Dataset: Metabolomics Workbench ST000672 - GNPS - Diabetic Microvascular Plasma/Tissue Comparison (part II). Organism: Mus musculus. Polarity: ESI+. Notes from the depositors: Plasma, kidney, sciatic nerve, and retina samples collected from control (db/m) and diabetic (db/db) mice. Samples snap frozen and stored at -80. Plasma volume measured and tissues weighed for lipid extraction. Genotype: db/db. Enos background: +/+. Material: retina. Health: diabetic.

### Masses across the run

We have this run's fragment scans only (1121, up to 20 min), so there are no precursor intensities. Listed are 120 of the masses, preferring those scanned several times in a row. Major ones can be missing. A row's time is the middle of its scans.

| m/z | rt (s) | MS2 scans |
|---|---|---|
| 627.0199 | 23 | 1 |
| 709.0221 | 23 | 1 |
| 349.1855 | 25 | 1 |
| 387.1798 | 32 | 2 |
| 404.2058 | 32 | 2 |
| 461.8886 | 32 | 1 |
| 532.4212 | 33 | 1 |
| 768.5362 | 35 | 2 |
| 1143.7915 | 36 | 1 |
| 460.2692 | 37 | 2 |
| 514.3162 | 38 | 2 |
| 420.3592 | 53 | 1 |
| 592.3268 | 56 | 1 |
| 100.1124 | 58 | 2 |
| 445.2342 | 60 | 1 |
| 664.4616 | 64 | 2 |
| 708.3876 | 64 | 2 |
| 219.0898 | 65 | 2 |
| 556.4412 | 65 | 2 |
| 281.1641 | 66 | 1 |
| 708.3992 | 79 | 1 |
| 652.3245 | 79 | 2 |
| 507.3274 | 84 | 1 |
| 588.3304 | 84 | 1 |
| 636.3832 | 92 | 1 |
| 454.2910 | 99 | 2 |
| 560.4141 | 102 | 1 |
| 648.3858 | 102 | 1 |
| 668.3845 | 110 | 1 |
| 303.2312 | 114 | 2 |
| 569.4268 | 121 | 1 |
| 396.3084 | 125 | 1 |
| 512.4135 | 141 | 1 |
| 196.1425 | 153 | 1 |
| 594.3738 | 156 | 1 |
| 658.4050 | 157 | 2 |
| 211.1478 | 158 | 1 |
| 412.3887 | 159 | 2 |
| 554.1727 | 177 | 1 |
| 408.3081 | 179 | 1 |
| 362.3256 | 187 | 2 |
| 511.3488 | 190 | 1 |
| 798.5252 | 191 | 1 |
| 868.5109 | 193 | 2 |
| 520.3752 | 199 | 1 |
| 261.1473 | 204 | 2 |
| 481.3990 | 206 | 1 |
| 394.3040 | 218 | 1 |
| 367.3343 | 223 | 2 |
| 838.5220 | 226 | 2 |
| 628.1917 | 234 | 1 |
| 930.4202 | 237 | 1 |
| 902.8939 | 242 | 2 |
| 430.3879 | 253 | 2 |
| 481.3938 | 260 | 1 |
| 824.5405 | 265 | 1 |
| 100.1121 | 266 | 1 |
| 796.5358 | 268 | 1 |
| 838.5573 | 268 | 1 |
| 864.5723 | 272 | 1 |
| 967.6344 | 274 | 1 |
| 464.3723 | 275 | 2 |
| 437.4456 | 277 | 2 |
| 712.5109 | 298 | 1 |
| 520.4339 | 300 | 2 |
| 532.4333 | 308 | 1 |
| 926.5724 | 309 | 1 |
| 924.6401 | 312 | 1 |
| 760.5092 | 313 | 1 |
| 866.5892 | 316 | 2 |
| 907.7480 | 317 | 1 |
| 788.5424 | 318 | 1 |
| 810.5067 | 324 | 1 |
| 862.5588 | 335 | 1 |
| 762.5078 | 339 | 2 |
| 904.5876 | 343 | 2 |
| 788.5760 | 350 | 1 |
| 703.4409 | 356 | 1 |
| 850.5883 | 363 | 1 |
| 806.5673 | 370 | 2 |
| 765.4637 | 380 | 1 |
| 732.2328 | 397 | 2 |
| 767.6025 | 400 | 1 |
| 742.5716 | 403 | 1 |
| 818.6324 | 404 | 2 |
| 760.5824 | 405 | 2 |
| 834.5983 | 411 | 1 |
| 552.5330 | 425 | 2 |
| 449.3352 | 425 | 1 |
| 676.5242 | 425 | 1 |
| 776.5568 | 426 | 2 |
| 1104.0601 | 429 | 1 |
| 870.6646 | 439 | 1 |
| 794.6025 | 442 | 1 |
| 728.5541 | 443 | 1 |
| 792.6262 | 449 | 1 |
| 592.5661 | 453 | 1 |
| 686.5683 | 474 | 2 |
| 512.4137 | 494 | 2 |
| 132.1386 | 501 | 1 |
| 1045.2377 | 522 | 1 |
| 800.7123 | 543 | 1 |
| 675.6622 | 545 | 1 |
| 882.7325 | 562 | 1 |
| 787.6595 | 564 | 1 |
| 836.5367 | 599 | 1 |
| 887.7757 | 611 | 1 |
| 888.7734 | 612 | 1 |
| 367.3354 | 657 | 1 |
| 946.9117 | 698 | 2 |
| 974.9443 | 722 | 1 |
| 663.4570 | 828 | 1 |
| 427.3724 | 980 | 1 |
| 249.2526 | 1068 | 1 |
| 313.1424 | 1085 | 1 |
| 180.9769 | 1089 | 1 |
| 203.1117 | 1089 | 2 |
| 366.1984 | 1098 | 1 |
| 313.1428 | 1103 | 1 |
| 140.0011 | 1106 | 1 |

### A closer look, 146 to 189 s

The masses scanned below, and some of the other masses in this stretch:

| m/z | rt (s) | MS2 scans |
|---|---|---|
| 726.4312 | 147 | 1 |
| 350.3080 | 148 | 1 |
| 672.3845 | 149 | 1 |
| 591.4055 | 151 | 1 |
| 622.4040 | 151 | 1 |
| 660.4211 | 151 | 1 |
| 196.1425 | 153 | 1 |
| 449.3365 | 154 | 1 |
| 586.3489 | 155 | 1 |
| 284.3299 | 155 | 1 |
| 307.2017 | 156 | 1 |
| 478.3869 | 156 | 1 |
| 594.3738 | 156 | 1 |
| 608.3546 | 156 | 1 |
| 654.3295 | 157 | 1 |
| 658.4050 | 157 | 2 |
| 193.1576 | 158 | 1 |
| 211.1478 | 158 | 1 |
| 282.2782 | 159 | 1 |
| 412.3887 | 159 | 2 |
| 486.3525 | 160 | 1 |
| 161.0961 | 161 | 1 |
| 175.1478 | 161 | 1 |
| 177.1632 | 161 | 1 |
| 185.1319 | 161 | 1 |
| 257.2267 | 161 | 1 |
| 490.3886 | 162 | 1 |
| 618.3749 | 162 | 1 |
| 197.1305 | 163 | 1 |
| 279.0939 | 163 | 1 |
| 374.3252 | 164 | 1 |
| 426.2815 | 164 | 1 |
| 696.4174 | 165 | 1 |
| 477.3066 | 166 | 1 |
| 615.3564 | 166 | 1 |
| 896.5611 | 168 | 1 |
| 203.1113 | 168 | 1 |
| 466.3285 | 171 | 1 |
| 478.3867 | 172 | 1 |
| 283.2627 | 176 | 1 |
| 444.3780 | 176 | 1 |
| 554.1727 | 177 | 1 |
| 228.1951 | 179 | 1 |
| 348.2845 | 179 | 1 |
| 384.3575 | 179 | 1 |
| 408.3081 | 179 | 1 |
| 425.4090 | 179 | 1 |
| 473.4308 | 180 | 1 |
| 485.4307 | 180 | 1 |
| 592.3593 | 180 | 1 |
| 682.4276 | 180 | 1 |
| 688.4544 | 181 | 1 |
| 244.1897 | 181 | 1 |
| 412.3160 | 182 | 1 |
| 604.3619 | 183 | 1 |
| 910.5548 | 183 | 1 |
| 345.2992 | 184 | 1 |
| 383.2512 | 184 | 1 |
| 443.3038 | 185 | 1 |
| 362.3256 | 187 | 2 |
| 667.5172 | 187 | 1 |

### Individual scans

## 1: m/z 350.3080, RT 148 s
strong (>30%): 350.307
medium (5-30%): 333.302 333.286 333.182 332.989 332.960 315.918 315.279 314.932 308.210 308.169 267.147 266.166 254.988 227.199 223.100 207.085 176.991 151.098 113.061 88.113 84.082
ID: Fragments with one fitting formula: 88.113 C5H14N+.

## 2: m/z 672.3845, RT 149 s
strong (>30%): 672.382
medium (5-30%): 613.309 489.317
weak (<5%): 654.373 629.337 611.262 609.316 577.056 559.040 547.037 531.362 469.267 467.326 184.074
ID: Peaks explained: 654.373 C32H58NNaO9P+, 613.309 C29H51NaO10P+. Tentative composition C32H60NNaO10P+. Class: Glycerophospholipids.

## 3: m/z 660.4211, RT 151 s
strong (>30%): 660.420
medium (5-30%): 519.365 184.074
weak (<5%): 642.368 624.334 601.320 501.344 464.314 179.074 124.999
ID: Peaks explained: 519.365 C31H51O6+, 184.074 C5H15NO4P+. Probably PS O-28:3, C34H62NO9P, as [M+H]+.

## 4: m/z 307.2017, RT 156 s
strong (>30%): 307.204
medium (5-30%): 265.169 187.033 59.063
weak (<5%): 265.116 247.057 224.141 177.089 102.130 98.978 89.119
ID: Ion formula C20H28NaO+; adduct and structure open. Another ion of the same compound would help confirm this.

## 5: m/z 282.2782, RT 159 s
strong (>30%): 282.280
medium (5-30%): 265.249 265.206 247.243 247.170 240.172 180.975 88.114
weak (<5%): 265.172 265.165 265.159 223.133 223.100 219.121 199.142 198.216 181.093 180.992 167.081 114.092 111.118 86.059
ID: Precursor loses H2O + NH3 to 247.243. Tentative composition C18H36NO+.

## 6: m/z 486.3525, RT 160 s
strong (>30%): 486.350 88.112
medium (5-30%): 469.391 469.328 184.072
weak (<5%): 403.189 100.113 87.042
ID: Precursor loses NH3 to 469.328. Tentative formulas, best first: C25H48N3O6+, score 0.63. Under C25H48N3O6+: fragments: 469.328 C25H45N2O6+, 100.113 C6H14N+, 88.112 C5H14N+.

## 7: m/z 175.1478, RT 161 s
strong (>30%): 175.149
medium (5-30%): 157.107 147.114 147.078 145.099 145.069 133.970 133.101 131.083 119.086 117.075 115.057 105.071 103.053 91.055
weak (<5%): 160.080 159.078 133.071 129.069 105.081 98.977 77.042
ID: Precursor loses C3H6 to 133.101, C4H8 to 119.086. Fragments with one fitting formula: 133.101 C10H13+, 119.086 C9H11+, 105.071 C8H9+, 91.055 C7H7+. Commonly read as 91.055 (benzyl or tropylium), though other structures fit.

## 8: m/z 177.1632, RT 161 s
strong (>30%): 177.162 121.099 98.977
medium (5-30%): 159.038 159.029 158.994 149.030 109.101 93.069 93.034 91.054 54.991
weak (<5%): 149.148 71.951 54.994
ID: Fragments with one fitting formula: 109.101 C8H13+, 93.069 C7H9+, 91.054 C7H7+.

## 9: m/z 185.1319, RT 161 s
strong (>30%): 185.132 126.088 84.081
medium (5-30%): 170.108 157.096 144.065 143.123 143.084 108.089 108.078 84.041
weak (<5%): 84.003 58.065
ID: Unassigned.

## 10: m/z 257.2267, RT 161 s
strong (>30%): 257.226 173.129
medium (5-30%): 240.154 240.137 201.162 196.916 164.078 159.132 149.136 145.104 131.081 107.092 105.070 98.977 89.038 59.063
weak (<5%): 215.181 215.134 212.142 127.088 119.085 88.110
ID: Fragments: 119.085 C9H11+, 105.070 C8H9+, 89.038 C7H5+. Tentative composition C19H29+.

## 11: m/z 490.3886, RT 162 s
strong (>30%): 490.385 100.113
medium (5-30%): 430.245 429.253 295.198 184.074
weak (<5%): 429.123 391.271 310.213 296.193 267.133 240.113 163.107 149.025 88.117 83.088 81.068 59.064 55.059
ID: Tentative composition C30H52NO4+. This scan alone may not settle the call.

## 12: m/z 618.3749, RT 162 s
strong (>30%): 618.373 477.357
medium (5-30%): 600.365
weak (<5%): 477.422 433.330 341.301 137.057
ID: Precursor loses H2O to 600.365, C2H8NO4P to 477.357. Tentative formulas, best first: C33H52N3O8+, score 0.13.

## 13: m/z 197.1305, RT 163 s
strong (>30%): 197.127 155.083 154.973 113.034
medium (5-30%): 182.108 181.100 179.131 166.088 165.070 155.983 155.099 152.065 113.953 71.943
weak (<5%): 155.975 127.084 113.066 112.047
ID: Precursor loses CH5N to 166.088.

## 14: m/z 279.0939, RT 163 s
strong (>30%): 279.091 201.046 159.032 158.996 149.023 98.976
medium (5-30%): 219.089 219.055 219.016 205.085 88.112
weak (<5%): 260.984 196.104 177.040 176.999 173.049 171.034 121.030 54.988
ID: Ion formula C18H16OP+; adduct and structure open. Much of the strong signal is not assigned to this ion.

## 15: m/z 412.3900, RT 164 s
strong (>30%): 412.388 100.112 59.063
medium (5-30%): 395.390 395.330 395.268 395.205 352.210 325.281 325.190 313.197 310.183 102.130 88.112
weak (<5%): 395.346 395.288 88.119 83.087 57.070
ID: Fragments with one fitting formula: 100.112 C6H14N+, 88.112 C5H14N+.

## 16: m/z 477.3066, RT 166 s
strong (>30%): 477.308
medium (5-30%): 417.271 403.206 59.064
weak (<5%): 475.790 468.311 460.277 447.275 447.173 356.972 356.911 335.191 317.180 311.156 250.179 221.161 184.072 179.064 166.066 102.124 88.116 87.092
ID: Fragments with one fitting formula: 166.066 C12H8N+, 87.092 C4H11N2+.

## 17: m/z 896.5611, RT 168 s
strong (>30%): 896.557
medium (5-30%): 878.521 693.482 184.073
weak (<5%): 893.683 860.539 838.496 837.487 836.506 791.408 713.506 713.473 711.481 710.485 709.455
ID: Precursor loses 2 H2O to 860.539, C3H9N to 837.487, C8H13NO5 to 693.482.

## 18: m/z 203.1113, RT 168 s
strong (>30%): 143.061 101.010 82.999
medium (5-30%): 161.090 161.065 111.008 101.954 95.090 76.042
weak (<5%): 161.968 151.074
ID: Precursor loses C3H6 to 161.065.

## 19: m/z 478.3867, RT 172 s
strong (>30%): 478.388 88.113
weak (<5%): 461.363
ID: Tentative composition C29H52NO4+. Class: Steroids and steroid derivatives.

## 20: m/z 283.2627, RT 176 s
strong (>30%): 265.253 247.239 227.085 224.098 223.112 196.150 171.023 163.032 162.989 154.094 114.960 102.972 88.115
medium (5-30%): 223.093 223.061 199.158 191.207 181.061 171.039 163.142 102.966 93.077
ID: Precursor loses H2O to 265.253.

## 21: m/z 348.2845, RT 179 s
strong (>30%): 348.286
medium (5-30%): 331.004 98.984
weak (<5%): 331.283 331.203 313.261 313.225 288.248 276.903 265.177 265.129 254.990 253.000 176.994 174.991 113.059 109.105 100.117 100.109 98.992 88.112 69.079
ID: Tentative composition C20H39NNaO2+. Another ion of the same compound would help confirm this.

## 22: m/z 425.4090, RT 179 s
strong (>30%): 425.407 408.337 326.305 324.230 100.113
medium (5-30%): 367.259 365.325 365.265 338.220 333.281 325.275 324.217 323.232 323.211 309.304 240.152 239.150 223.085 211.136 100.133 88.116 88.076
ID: Fragments with one fitting formula: 100.113 C6H14N+, 88.076 C4H10NO+.

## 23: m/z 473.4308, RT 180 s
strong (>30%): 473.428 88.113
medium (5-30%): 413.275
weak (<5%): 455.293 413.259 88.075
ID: Fragments with one fitting formula: 88.113 C5H14N+. Tentative formulas, best first: C27H57N2O4+, score 0.38.

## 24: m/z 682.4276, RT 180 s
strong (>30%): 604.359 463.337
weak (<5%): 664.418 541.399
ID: Tentative formulas, best first: C38H61NNaO8+, score 0.19.

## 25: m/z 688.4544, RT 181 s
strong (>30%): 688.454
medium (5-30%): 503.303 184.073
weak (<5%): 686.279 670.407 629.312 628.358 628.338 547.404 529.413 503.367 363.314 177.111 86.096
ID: Peaks explained: 184.073 C5H15NO4P+, 86.096 C5H12N+. A weak lead: PS O-30:3, C36H66NO9P, [M+H]+.

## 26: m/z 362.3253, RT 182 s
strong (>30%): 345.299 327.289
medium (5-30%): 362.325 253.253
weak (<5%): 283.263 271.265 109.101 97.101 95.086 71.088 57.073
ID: Precursor loses NH3 to 345.299, H2O + NH3 to 327.289. Assigned ions: 345.299 C20H41O4+, 327.289 C20H39O3+, 253.253 C17H33O+. Probably MG 17:0, C20H40O4, as [M+NH4]+.

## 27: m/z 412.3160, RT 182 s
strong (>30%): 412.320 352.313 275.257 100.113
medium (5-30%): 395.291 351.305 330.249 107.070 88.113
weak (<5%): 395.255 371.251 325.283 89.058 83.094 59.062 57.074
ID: Precursor loses NH3 to 395.291. Fragments with one fitting formula: 107.070 C4H11O3+, 100.113 C6H14N+, 88.113 C5H14N+.

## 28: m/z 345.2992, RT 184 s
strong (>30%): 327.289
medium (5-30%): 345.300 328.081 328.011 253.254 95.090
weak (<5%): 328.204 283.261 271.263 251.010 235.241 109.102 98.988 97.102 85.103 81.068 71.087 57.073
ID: Appears at about the same time as scan 26, and the two masses fit one molecule, C20H40O4, as [M+NH4]+ there and [M+H]+ here. Precursor loses H2O to 327.289. A weak lead: MG 17:0, C20H40O4, [M+H]+. This scan alone may not settle the call.

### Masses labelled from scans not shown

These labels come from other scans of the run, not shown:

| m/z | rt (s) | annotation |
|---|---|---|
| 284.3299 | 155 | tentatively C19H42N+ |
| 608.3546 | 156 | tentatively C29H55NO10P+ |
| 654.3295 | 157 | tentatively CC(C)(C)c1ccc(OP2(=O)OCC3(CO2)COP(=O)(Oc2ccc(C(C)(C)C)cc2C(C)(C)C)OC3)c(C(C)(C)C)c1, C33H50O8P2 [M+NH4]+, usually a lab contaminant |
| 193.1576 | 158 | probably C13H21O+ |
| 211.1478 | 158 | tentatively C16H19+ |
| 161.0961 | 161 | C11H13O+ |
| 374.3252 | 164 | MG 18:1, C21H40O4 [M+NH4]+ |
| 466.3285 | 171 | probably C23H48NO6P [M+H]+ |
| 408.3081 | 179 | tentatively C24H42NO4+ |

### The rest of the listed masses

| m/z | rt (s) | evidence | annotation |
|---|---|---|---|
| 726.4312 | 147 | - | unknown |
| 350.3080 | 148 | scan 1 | unknown |
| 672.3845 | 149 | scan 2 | tentatively C32H60NNaO10P+ |
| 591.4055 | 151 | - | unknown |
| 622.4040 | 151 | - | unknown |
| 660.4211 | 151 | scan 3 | likely PS O-28:3, C34H62NO9P [M+H]+ |
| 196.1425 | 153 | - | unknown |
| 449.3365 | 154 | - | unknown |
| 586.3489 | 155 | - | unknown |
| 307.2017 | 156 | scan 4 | probably C20H28NaO+ |
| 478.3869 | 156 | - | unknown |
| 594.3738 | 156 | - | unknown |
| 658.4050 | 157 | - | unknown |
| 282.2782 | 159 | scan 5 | tentatively C18H36NO+ |
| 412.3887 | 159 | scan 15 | unknown |
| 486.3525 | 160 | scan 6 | unknown |
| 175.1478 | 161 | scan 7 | unknown |
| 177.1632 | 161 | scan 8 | unknown |
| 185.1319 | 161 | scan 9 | unknown |
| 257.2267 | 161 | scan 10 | tentatively C19H29+ |
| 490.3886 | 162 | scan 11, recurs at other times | tentatively C30H52NO4+ (perhaps background, or a peak's tail) |
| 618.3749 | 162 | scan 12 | unknown |
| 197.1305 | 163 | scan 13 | unknown |
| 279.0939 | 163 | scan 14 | probably C18H16OP+ (the spectrum may be mixed) |
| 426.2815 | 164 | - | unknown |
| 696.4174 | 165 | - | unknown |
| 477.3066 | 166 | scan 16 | unknown |
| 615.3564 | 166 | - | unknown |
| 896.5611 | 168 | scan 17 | unknown |
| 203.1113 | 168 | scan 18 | unknown |
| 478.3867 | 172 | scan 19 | tentatively C29H52NO4+ |
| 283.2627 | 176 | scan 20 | unknown |
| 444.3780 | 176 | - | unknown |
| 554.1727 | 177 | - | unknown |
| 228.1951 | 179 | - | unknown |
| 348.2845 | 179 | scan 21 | tentatively C20H39NNaO2+ |
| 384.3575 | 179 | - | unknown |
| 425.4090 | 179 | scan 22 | unknown |
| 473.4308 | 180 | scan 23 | unknown |
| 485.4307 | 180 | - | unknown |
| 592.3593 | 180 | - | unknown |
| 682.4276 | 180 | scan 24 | unknown |
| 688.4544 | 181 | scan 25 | tentatively PS O-30:3, C36H66NO9P [M+H]+ |
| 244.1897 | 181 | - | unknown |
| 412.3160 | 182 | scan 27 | unknown |
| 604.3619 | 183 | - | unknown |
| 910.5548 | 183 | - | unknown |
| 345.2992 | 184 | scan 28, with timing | probably [M+H]+ of the molecule that gives 362.3256 (likely MG 17:0) |
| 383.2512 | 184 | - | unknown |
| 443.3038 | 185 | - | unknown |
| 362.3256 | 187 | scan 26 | likely MG 17:0, C20H40O4 [M+NH4]+ |
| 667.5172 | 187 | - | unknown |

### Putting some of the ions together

- At 187 s, 2 masses probably come from one molecule, likely MG 17:0 (C20H40O4): 362.3256 [M+NH4]+ and 345.2992 [M+H]+.